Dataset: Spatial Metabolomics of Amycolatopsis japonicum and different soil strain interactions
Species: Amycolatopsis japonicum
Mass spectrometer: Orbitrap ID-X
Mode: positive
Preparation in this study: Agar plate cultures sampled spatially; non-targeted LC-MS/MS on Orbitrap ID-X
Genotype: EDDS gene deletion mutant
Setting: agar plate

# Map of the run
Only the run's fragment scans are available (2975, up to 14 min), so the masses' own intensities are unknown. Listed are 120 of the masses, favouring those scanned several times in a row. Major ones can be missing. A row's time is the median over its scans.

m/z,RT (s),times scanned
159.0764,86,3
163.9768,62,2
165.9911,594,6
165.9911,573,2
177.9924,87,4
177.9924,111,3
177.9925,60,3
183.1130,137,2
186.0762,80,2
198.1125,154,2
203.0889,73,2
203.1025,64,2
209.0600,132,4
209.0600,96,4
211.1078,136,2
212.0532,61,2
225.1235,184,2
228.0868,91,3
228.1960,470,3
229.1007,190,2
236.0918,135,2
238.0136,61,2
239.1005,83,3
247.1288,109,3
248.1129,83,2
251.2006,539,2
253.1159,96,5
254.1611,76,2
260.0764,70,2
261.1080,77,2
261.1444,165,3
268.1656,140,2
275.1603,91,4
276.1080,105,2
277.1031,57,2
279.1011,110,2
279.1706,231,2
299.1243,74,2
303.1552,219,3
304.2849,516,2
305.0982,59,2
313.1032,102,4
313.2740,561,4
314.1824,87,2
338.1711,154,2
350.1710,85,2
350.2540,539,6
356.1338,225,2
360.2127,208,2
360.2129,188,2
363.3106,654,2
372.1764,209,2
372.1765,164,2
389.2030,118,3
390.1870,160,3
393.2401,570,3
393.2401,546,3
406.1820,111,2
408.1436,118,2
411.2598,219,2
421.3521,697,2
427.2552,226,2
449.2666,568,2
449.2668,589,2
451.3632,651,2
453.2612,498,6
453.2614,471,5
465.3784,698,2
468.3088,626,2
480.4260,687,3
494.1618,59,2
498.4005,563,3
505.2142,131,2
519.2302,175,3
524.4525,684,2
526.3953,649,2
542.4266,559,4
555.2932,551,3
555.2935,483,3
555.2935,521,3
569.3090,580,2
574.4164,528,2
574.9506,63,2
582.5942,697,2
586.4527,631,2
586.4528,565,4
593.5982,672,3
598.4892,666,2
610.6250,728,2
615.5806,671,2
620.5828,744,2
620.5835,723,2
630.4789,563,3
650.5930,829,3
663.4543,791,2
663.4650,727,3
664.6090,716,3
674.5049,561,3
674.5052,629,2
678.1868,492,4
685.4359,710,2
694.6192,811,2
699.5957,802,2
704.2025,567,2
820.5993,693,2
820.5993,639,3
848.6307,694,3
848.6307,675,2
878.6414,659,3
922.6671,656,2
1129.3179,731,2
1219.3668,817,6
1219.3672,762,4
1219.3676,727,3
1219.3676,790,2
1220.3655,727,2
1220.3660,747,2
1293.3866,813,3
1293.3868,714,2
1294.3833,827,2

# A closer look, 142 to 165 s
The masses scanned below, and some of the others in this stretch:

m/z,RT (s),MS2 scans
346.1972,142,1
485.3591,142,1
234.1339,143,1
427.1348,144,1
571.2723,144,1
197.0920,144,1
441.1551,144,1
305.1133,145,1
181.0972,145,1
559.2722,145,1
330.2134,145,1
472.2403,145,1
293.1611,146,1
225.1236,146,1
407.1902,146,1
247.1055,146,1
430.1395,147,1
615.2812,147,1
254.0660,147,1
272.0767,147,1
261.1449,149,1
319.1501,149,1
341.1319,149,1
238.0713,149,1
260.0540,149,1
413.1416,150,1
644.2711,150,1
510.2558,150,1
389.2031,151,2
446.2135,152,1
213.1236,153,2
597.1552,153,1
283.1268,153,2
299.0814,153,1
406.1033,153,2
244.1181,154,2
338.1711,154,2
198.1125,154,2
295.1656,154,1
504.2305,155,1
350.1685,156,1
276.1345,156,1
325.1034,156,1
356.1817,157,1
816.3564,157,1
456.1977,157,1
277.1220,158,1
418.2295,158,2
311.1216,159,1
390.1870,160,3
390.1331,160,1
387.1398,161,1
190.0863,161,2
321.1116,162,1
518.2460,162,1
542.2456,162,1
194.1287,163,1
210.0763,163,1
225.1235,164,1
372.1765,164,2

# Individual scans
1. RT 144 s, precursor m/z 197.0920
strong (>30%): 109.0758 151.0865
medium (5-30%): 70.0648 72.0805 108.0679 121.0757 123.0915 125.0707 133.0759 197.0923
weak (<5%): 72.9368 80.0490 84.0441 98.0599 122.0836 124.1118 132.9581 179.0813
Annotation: Ion C9H13N2O3+, likely [M+H]+ of C9H12N2O3; structure open. (p = 0.98).
Structure candidates for C9H12N2O3 [M+H]+, most likely first:
  2-hydroxy-2-methyl-3-(5-methylpyrazin-2-yl)propanoic acid, Cc1cnc(CC(C)(O)C(=O)O)cn1 0.11
  none of these 0.89
Peak formulas, by exact mass:
  70.0648: C4H8N+
  72.0805: C4H10N+
  98.0599: C5H8NO+
  109.0758: C6H9N2+
  121.0757: C7H9N2+
  123.0915: C7H11N2+
  125.0707: C6H9N2O+
  133.0759: C8H9N2+
  151.0865: C8H11N2O+
  197.0923: precursor

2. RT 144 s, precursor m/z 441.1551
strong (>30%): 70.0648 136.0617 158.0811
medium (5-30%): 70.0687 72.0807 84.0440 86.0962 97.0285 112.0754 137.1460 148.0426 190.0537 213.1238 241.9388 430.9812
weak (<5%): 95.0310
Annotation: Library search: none. Candidate ion formulas, none certain: C17H25N6O6S+, score 0.14. Low-mass fragments fit 158.0811 C7H12NO3+, 136.0617 C5H6N5+, 112.0754 C6H10NO+, 97.0285 C5H5O2+, 86.0962 C5H12N+, 84.0440 C4H6NO+, 72.0807 C4H10N+, 70.0648 C4H8N+. Often a marker: 136.0617 (protonated adenine), 70.0648 (proline immonium); isomers are possible.

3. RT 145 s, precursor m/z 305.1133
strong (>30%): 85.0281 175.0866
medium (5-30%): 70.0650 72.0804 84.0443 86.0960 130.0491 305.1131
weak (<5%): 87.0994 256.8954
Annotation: Best ion formula, uncertain: C15H17N2O5+. Another ion of the same compound would help confirm this. (p = 0.82).
Peak formulas, by exact mass:
  70.0650: C4H8N+
  72.0804: C4H10N+
  84.0443: C4H6NO+
  85.0281: C4H5O2+
  86.0960: C5H12N+
  130.0491: C5H8NO3+
  175.0866: C10H11N2O+
  305.1131: precursor

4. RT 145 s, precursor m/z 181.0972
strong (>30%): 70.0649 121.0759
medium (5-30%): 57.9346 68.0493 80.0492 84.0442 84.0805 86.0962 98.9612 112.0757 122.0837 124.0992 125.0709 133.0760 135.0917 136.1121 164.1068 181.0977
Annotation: Composition C9H13N2O2+; not identified further. (p = 0.99).
Peak formulas, by exact mass:
  68.0493: C4H6N+
  70.0649: C4H8N+
  80.0492: C5H6N+
  84.0442: C4H6NO+
  84.0805: C5H10N+
  112.0757: C6H10NO+
  121.0759: C7H9N2+
  122.0837: C7H10N2+•
  125.0709: C6H9N2O+
  133.0760: C8H9N2+
  135.0917: C8H11N2+
  181.0977: precursor

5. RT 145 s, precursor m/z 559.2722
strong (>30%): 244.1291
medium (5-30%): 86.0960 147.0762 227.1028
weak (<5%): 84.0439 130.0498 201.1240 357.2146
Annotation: Composition C23H39N6O10+; not identified further. (p = 0.99). Likely class: Polypeptides.
Peak formulas, by exact mass:
  86.0960: C5H12N+
  147.0762: C5H11N2O3+
  244.1291: C10H18N3O4+

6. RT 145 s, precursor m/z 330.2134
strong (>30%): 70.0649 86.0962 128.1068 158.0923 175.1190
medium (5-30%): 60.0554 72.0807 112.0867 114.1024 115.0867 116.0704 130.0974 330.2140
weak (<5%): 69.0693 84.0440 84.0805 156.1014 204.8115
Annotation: Ion C14H28N5O4+, likely [M+H]+ of C14H27N5O4; structure open. (p = 0.99).
Peak formulas, by exact mass:
  70.0649: C4H8N+
  72.0807: C4H10N+
  84.0440: C4H6NO+
  84.0805: C5H10N+
  86.0962: C5H12N+
  112.0867: C5H10N3+
  114.1024: C5H12N3+
  115.0867: C5H11N2O+
  116.0704: C5H10NO2+
  128.1068: C7H14NO+
  130.0974: C5H12N3O+
  156.1014: C8H14NO2+
  158.0923: C6H12N3O2+
  175.1190: C6H15N4O2+
  330.2140: precursor

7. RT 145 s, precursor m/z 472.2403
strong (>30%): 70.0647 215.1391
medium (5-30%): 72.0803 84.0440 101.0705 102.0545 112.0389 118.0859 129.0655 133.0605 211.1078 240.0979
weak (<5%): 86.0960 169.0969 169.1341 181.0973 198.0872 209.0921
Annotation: Composition C20H34N5O8+; not identified further. (p = 0.97). Likely class: Carboxylic acids and derivatives.
Peak formulas, by exact mass:
  70.0647: C4H8N+
  72.0803: C4H10N+
  84.0440: C4H6NO+
  101.0705: C4H9N2O+
  102.0545: C4H8NO2+
  112.0389: C5H6NO2+
  118.0859: C5H12NO2+
  129.0655: C5H9N2O2+
  133.0605: C4H9N2O3+
  211.1078: C10H15N2O3+
  215.1391: C10H19N2O3+
  240.0979: C10H14N3O4+

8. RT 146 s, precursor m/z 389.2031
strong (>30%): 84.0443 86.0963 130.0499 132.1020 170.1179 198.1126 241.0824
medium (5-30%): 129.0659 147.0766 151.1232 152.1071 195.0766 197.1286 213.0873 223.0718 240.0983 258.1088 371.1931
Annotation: Ion C16H29N4O7+, likely [M+H]+ of C16H28N4O7; structure open. (p = 0.96).
Structure candidates for C16H28N4O7 [M+H]+, most likely first:
  Glu-Gln-Leu, CC(C)CC(NC(=O)C(CCC(N)=O)NC(=O)C(N)CCC(=O)O)C(=O)O 0.13
  none of these 0.87
Peak formulas, by exact mass:
  84.0443: C4H6NO+
  86.0963: C5H12N+
  129.0659: C5H9N2O2+
  130.0499: C5H8NO3+
  132.1020: C6H14NO2+
  147.0766: C5H11N2O3+
  151.1232: C9H15N2+
  152.1071: C9H14NO+
  170.1179: C9H16NO2+
  195.0766: C9H11N2O3+
  197.1286: C10H17N2O2+
  198.1126: C10H16NO3+
  213.0873: C9H13N2O4+
  240.0983: C10H14N3O4+
  241.0824: C10H13N2O5+
  258.1088: C10H16N3O5+
  371.1931: C16H27N4O6+

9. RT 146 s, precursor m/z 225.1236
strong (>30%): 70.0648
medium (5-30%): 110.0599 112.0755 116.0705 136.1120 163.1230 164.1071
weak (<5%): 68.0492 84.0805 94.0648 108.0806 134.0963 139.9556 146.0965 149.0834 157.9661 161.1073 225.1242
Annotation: Ion C11H17N2O3+, likely [M+H]+ of C11H16N2O3; structure open. (p = 0.86).
Peak formulas, by exact mass:
  70.0648: C4H8N+
  84.0805: C5H10N+
  110.0599: C6H8NO+
  112.0755: C6H10NO+
  116.0705: C5H10NO2+
  136.1120: C9H14N+
  146.0965: C10H12N+
  163.1230: C10H15N2+
  164.1071: C10H14NO+
  225.1242: precursor

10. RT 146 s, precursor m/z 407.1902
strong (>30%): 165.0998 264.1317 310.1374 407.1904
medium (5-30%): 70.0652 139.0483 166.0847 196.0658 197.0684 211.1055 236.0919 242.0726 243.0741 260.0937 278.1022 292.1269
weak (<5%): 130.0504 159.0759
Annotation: Ion C17H28N4NaO6+, likely [M+Na]+ of C17H28N4O6; structure open. (p = 0.98). Likely class: Carboxylic acids and derivatives.
Structure candidates for C17H28N4O6 [M+Na]+, most likely first:
  CC(=O)NCCCCC(NC(=O)CNC(C)=O)C(=O)N1CCCC1C(=O)O (in silico) 0.10
  CC(=O)NCCCCC(NC(=O)C(C)NC=O)C(=O)N1CCCC1C(=O)O (in silico) 0.03
  none of these 0.87
Peak formulas, by exact mass:
  70.0652: C4H8N+
  130.0504: C5H8NO3+
  139.0483: C4H8N2NaO2+
  159.0759: C6H11N2O3+
  165.0998: C7H14N2NaO+
  197.0684: C10H10N2NaO+
  211.1055: C8H16N2NaO3+
  236.0919: C12H14NO4+
  243.0741: C11H12N2NaO3+
  264.1317: C11H19N3NaO3+
  278.1022: C14H16NO5+
  292.1269: C12H19N3NaO4+
  310.1374: C12H21N3NaO5+
  407.1904: precursor

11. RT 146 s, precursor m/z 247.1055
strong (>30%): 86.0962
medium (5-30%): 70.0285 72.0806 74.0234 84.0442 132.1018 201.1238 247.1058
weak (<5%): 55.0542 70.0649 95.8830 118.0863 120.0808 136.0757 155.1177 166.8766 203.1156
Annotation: Comes out with scan 9, and the two masses fit one molecule, C11H16N2O3, as [M+H]+ there and [M+Na]+ here. That would make the ion C11H16N2NaO3+.
Peak formulas, by exact mass:
  70.0285: C3H4NO+
  70.0649: C4H8N+
  72.0806: C4H10N+
  74.0234: C2H4NO2+
  84.0442: C4H6NO+
  86.0962: C5H12N+
  132.1018: C6H14NO2+
  155.1177: C8H15N2O+
  203.1156: C10H16N2NaO+
  247.1058: precursor

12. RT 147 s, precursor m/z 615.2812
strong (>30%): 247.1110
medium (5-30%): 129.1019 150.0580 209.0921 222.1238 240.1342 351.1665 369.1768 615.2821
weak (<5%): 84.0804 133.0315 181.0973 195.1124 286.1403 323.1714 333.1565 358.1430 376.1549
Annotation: Ion C26H43N6O9S+, likely [M+H]+ of C26H42N6O9S; structure open. (p = 0.96). Likely class: Polypeptides.
Structure candidates for C26H42N6O9S [M+H]+, most likely first:
  CSCCC(NC(=O)C1CCCN1C(=O)C(CCC(=O)O)NC(=O)C(CCCCN)NC(=O)C1CCC(=O)N1)C(=O)O (in silico) 0.23
  none of these 0.77
Peak formulas, by exact mass:
  84.0804: C5H10N+
  129.1019: C6H13N2O+
  150.0580: C5H12NO2S+
  181.0973: C9H13N2O2+
  195.1124: C10H15N2O2+
  209.0921: C10H13N2O3+
  222.1238: C11H16N3O2+
  240.1342: C11H18N3O3+
  351.1665: C16H23N4O5+
  369.1768: C16H25N4O6+
  615.2821: precursor

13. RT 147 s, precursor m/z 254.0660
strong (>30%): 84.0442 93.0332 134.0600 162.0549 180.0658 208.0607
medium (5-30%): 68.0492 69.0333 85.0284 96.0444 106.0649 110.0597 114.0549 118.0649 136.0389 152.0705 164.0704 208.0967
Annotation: Composition C11H12NO6+; not identified further. (p = 1.00). Likely class: Carboxylic acids and derivatives.
Peak formulas, by exact mass:
  68.0492: C4H6N+
  69.0333: C4H5O+
  84.0442: C4H6NO+
  85.0284: C4H5O2+
  93.0332: C6H5O+
  96.0444: C5H6NO+
  106.0649: C7H8N+
  110.0597: C6H8NO+
  114.0549: C5H8NO2+
  118.0649: C8H8N+
  134.0600: C8H8NO+
  136.0389: C7H6NO2+
  152.0705: C8H10NO2+
  162.0549: C9H8NO2+
  164.0704: C9H10NO2+
  180.0658: C9H10NO3+
  208.0607: C10H10NO4+

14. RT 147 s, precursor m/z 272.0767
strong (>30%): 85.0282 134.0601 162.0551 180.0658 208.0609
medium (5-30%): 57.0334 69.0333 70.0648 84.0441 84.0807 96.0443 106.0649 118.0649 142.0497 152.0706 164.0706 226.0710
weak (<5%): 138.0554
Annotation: Ion C11H14NO7+, likely [M+H]+ of C11H13NO7; structure open. (p = 0.85). Likely class: Carboxylic acids and derivatives.
Peak formulas, by exact mass:
  57.0334: C3H5O+
  69.0333: C4H5O+
  70.0648: C4H8N+
  84.0441: C4H6NO+
  84.0807: C5H10N+
  85.0282: C4H5O2+
  96.0443: C5H6NO+
  106.0649: C7H8N+
  118.0649: C8H8N+
  134.0601: C8H8NO+
  138.0554: C7H8NO2+
  142.0497: C6H8NO3+
  152.0706: C8H10NO2+
  162.0551: C9H8NO2+
  164.0706: C9H10NO2+
  180.0658: C9H10NO3+
  208.0609: C10H10NO4+
  226.0710: C10H12NO5+

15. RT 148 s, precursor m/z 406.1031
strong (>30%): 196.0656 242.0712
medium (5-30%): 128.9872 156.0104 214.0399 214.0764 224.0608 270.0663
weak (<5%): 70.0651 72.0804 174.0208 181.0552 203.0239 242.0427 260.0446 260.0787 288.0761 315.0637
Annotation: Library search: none. No confident formula.

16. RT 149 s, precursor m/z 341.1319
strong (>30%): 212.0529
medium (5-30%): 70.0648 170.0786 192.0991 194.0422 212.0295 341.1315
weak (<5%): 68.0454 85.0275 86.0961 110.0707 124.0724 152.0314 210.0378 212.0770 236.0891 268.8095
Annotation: Ion C13H22N2NaO7+, likely [M+Na]+ of C13H22N2O7; structure open. (p = 0.96). Likely class: Carboxylic acids and derivatives.
Peak formulas, by exact mass:
  70.0648: C4H8N+
  152.0314: C5H7NNaO3+
  170.0786: C6H13NNaO3+
  192.0991: C9H15NNaO2+
  194.0422: C7H9NNaO4+
  212.0529: C7H11NNaO5+
  236.0891: C10H15NNaO4+
  341.1315: precursor

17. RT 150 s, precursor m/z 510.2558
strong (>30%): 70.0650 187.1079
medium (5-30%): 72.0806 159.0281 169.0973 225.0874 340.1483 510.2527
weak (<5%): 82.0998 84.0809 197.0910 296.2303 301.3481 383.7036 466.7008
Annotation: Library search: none. Candidate ion formulas, none certain: C23H36N5O8+, score 0.13. Low-mass fragments fit 169.0973 C8H13N2O2+, 72.0806 C4H10N+, 70.0650 C4H8N+. Often a marker: 70.0650 (proline immonium); isomers are possible.

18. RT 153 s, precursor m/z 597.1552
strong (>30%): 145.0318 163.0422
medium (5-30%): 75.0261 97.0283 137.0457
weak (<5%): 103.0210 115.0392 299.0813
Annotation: Composition C22H29N8O8S2+; not identified further. (p = 0.93).
Peak formulas, by exact mass:
  75.0261: C3H7S+
  97.0283: C5H5O2+
  145.0318: C6H9O2S+
  163.0422: C6H11O3S+

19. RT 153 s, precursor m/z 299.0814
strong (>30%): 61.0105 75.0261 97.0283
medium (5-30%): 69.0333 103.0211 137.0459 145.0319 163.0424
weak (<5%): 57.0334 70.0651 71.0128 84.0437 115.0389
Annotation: 5'-Methylthioinosine, C11H14N4O4S, [M+H]+, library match (level 2). SMILES CSCC1OC(n2cnc3c(=O)nc[nH]c32)C(O)C1O.
Peak formulas, by exact mass:
  57.0334: C3H5O+
  61.0105: C2H5S+
  69.0333: C4H5O+
  71.0128: C3H3O2+
  75.0261: C3H7S+
  97.0283: C5H5O2+
  103.0211: C4H7OS+
  115.0389: C5H7O3+
  137.0459: C5H5N4O+
  145.0319: C6H9O2S+
  163.0424: C6H11O3S+

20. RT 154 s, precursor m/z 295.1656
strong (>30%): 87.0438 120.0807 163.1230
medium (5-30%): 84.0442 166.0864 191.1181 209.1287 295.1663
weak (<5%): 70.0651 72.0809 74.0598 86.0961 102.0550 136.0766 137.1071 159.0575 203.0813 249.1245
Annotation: Best ion formula, uncertain: C15H23N2O4+. (p = 0.80).
Peak formulas, by exact mass:
  84.0442: C4H6NO+
  87.0438: C4H7O2+
  120.0807: C8H10N+
  137.1071: C8H13N2+
  163.1230: C10H15N2+
  166.0864: C9H12NO2+
  191.1181: C11H15N2O+
  209.1287: C11H17N2O2+
  295.1663: precursor

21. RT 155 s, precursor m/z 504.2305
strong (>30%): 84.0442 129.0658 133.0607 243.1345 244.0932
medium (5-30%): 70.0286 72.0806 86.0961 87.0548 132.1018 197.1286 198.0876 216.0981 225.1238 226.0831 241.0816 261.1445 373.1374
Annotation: Ion C20H34N5O10+, likely [M+H]+ of C20H33N5O10; structure open. (p = 0.99).
Peak formulas, by exact mass:
  70.0286: C3H4NO+
  72.0806: C4H10N+
  84.0442: C4H6NO+
  86.0961: C5H12N+
  87.0548: C3H7N2O+
  129.0658: C5H9N2O2+
  132.1018: C6H14NO2+
  133.0607: C4H9N2O3+
  197.1286: C10H17N2O2+
  198.0876: C8H12N3O3+
  216.0981: C8H14N3O4+
  225.1238: C11H17N2O3+
  226.0831: C11H14O5+•
  241.0816: C10H13N2O5+
  243.1345: C11H19N2O4+
  244.0932: C9H14N3O5+
  261.1445: C11H21N2O5+

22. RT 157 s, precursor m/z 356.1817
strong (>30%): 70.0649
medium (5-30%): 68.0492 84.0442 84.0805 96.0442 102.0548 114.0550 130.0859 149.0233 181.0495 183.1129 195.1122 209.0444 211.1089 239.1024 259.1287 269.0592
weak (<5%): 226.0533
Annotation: Ion C16H26N3O6+, likely [M+H]+ of C16H25N3O6; structure open. (p = 0.94).
Peak formulas, by exact mass:
  68.0492: C4H6N+
  70.0649: C4H8N+
  84.0442: C4H6NO+
  84.0805: C5H10N+
  96.0442: C5H6NO+
  102.0548: C4H8NO2+
  114.0550: C5H8NO2+
  130.0859: C6H12NO2+
  149.0233: C8H5O3+
  181.0495: C9H9O4+
  183.1129: C9H15N2O2+
  195.1122: C10H15N2O2+
  209.0444: C10H9O5+
  239.1024: C11H15N2O4+
  259.1287: C11H19N2O5+

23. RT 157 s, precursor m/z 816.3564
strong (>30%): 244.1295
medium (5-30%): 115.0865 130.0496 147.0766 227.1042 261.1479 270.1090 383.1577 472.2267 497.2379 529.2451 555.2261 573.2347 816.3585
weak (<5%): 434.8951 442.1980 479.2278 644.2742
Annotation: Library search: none. No confident formula. Low-mass fragments fit 147.0766 C5H11N2O3+, 130.0496 C5H8NO3+, 115.0865 C5H11N2O+.

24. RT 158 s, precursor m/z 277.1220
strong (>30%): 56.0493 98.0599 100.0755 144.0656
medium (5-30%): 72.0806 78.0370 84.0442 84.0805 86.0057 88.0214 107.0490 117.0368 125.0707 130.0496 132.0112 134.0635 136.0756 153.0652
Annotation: Ion C11H21N2O4S+, likely [M+H]+ of C11H20N2O4S; structure open. (p = 0.96). Likely class: Carboxylic acids and derivatives.
Structure candidates for C11H20N2O4S [M+H]+, most likely first:
  CCC(=O)NCCSCCC(NC(C)=O)C(=O)O (in silico) 0.12
  none of these 0.88
Peak formulas, by exact mass:
  56.0493: C3H6N+
  72.0806: C4H10N+
  78.0370: C2H8NS+
  84.0442: C4H6NO+
  84.0805: C5H10N+
  86.0057: C3H4NS+
  88.0214: C3H6NS+
  98.0599: C5H8NO+
  100.0755: C5H10NO+
  107.0490: C7H7O+
  117.0368: C5H9OS+
  125.0707: C6H9N2O+
  130.0496: C5H8NO3+
  132.0112: C4H6NO2S+
  134.0635: C5H12NOS+
  136.0756: C8H10NO+
  144.0656: C6H10NO3+
  153.0652: C7H9N2O2+

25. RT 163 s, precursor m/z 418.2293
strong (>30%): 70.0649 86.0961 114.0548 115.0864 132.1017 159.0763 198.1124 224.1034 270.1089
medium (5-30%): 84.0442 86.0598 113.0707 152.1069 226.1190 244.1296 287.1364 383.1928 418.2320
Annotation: Ion C17H32N5O7+, likely [M+H]+ of C17H31N5O7; structure open. (p = 0.99).
Peak formulas, by exact mass:
  70.0649: C4H8N+
  84.0442: C4H6NO+
  86.0598: C4H8NO+
  86.0961: C5H12N+
  113.0707: C5H9N2O+
  114.0548: C5H8NO2+
  115.0864: C5H11N2O+
  132.1017: C6H14NO2+
  152.1069: C9H14NO+
  159.0763: C6H11N2O3+
  198.1124: C10H16NO3+
  224.1034: C10H14N3O3+
  226.1190: C10H16N3O3+
  244.1296: C10H18N3O4+
  270.1089: C11H16N3O5+
  383.1928: C17H27N4O6+
  418.2320: precursor

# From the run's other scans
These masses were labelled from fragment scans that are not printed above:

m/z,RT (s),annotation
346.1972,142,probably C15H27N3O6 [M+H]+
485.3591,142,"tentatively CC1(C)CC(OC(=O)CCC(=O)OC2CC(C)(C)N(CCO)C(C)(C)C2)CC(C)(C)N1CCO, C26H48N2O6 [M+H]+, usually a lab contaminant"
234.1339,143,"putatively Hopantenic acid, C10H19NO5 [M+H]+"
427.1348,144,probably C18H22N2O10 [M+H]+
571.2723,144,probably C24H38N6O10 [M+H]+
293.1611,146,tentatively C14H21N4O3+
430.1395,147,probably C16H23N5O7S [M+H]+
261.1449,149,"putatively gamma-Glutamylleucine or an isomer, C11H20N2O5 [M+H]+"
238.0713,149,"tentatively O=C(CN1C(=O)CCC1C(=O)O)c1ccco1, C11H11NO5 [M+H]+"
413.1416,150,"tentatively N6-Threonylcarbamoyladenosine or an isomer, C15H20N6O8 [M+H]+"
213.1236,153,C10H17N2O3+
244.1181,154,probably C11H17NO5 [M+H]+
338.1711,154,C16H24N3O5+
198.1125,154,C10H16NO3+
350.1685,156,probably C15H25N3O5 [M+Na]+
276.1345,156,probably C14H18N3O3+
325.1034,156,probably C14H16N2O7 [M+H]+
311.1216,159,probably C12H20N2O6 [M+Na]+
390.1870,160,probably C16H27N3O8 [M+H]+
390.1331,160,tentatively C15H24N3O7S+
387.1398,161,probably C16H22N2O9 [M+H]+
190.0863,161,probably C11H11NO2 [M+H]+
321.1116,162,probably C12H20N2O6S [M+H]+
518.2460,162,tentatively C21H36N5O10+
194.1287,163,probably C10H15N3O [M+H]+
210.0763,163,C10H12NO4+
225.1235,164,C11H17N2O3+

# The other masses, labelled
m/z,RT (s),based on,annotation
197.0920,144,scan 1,probably C9H12N2O3 [M+H]+
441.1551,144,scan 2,unlabelled
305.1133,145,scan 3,tentatively C15H17N2O5+
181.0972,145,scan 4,C9H13N2O2+
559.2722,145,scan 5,C23H39N6O10+
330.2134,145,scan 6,probably C14H27N5O4 [M+H]+
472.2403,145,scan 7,C20H34N5O8+
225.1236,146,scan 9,probably C11H16N2O3 [M+H]+
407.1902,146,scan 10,probably C17H28N4O6 [M+Na]+
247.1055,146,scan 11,probably C11H16N2NaO3+
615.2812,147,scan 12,probably C26H42N6O9S [M+H]+
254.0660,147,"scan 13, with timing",probably [M+H-H2O]+ of the molecule that gives 272.0767 (C11H13NO7)
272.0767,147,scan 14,probably C11H13NO7 [M+H]+
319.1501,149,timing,probably [M+H]+ of the molecule that gives 341.1319 (C13H22N2O7)
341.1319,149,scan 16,probably C13H22N2O7 [M+Na]+
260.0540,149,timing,probably [M+Na]+ of the molecule that gives 238.0713 (tentatively O=C(CN1C(=O)CCC1C(=O)O)c1ccco1)
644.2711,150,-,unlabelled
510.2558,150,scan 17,unlabelled
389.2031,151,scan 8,probably C16H28N4O7 [M+H]+
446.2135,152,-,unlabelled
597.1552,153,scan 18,C22H29N8O8S2+
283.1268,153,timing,probably [M+Na]+ of the molecule that gives 261.1449 (putatively gamma-Glutamylleucine or an isomer)
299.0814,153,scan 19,"putatively 5'-Methylthioinosine, C11H14N4O4S [M+H]+"
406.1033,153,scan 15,unlabelled
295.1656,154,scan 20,tentatively C15H23N2O4+
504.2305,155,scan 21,probably C20H33N5O10 [M+H]+
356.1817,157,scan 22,probably C16H25N3O6 [M+H]+
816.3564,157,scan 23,unlabelled
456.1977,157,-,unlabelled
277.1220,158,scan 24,probably C11H20N2O4S [M+H]+
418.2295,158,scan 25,probably C17H31N5O7 [M+H]+
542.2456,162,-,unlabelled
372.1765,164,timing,probably [M+H-H2O]+ of the molecule that gives 390.1870 (C16H27N3O8)

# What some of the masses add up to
- At 147 s, 2 masses probably come from one molecule, C11H13NO7: 272.0767 [M+H]+ and 254.0660 [M+H-H2O]+.
- At 149 s, 2 masses probably come from one molecule, putatively gamma-Glutamylleucine or an isomer (C11H20N2O5): 261.1449 [M+H]+ and 283.1268 [M+Na]+.
- At 149 s, 2 masses probably come from one molecule, C13H22N2O7: 341.1319 [M+Na]+ and 319.1501 [M+H]+.
- At 149 s, 2 masses probably come from one molecule, tentatively O=C(CN1C(=O)CCC1C(=O)O)c1ccco1 (C11H11NO5): 238.0713 [M+H]+ and 260.0540 [M+Na]+.
- At 160 s, 2 masses probably come from one molecule, C16H27N3O8: 390.1870 [M+H]+ and 372.1765 [M+H-H2O]+.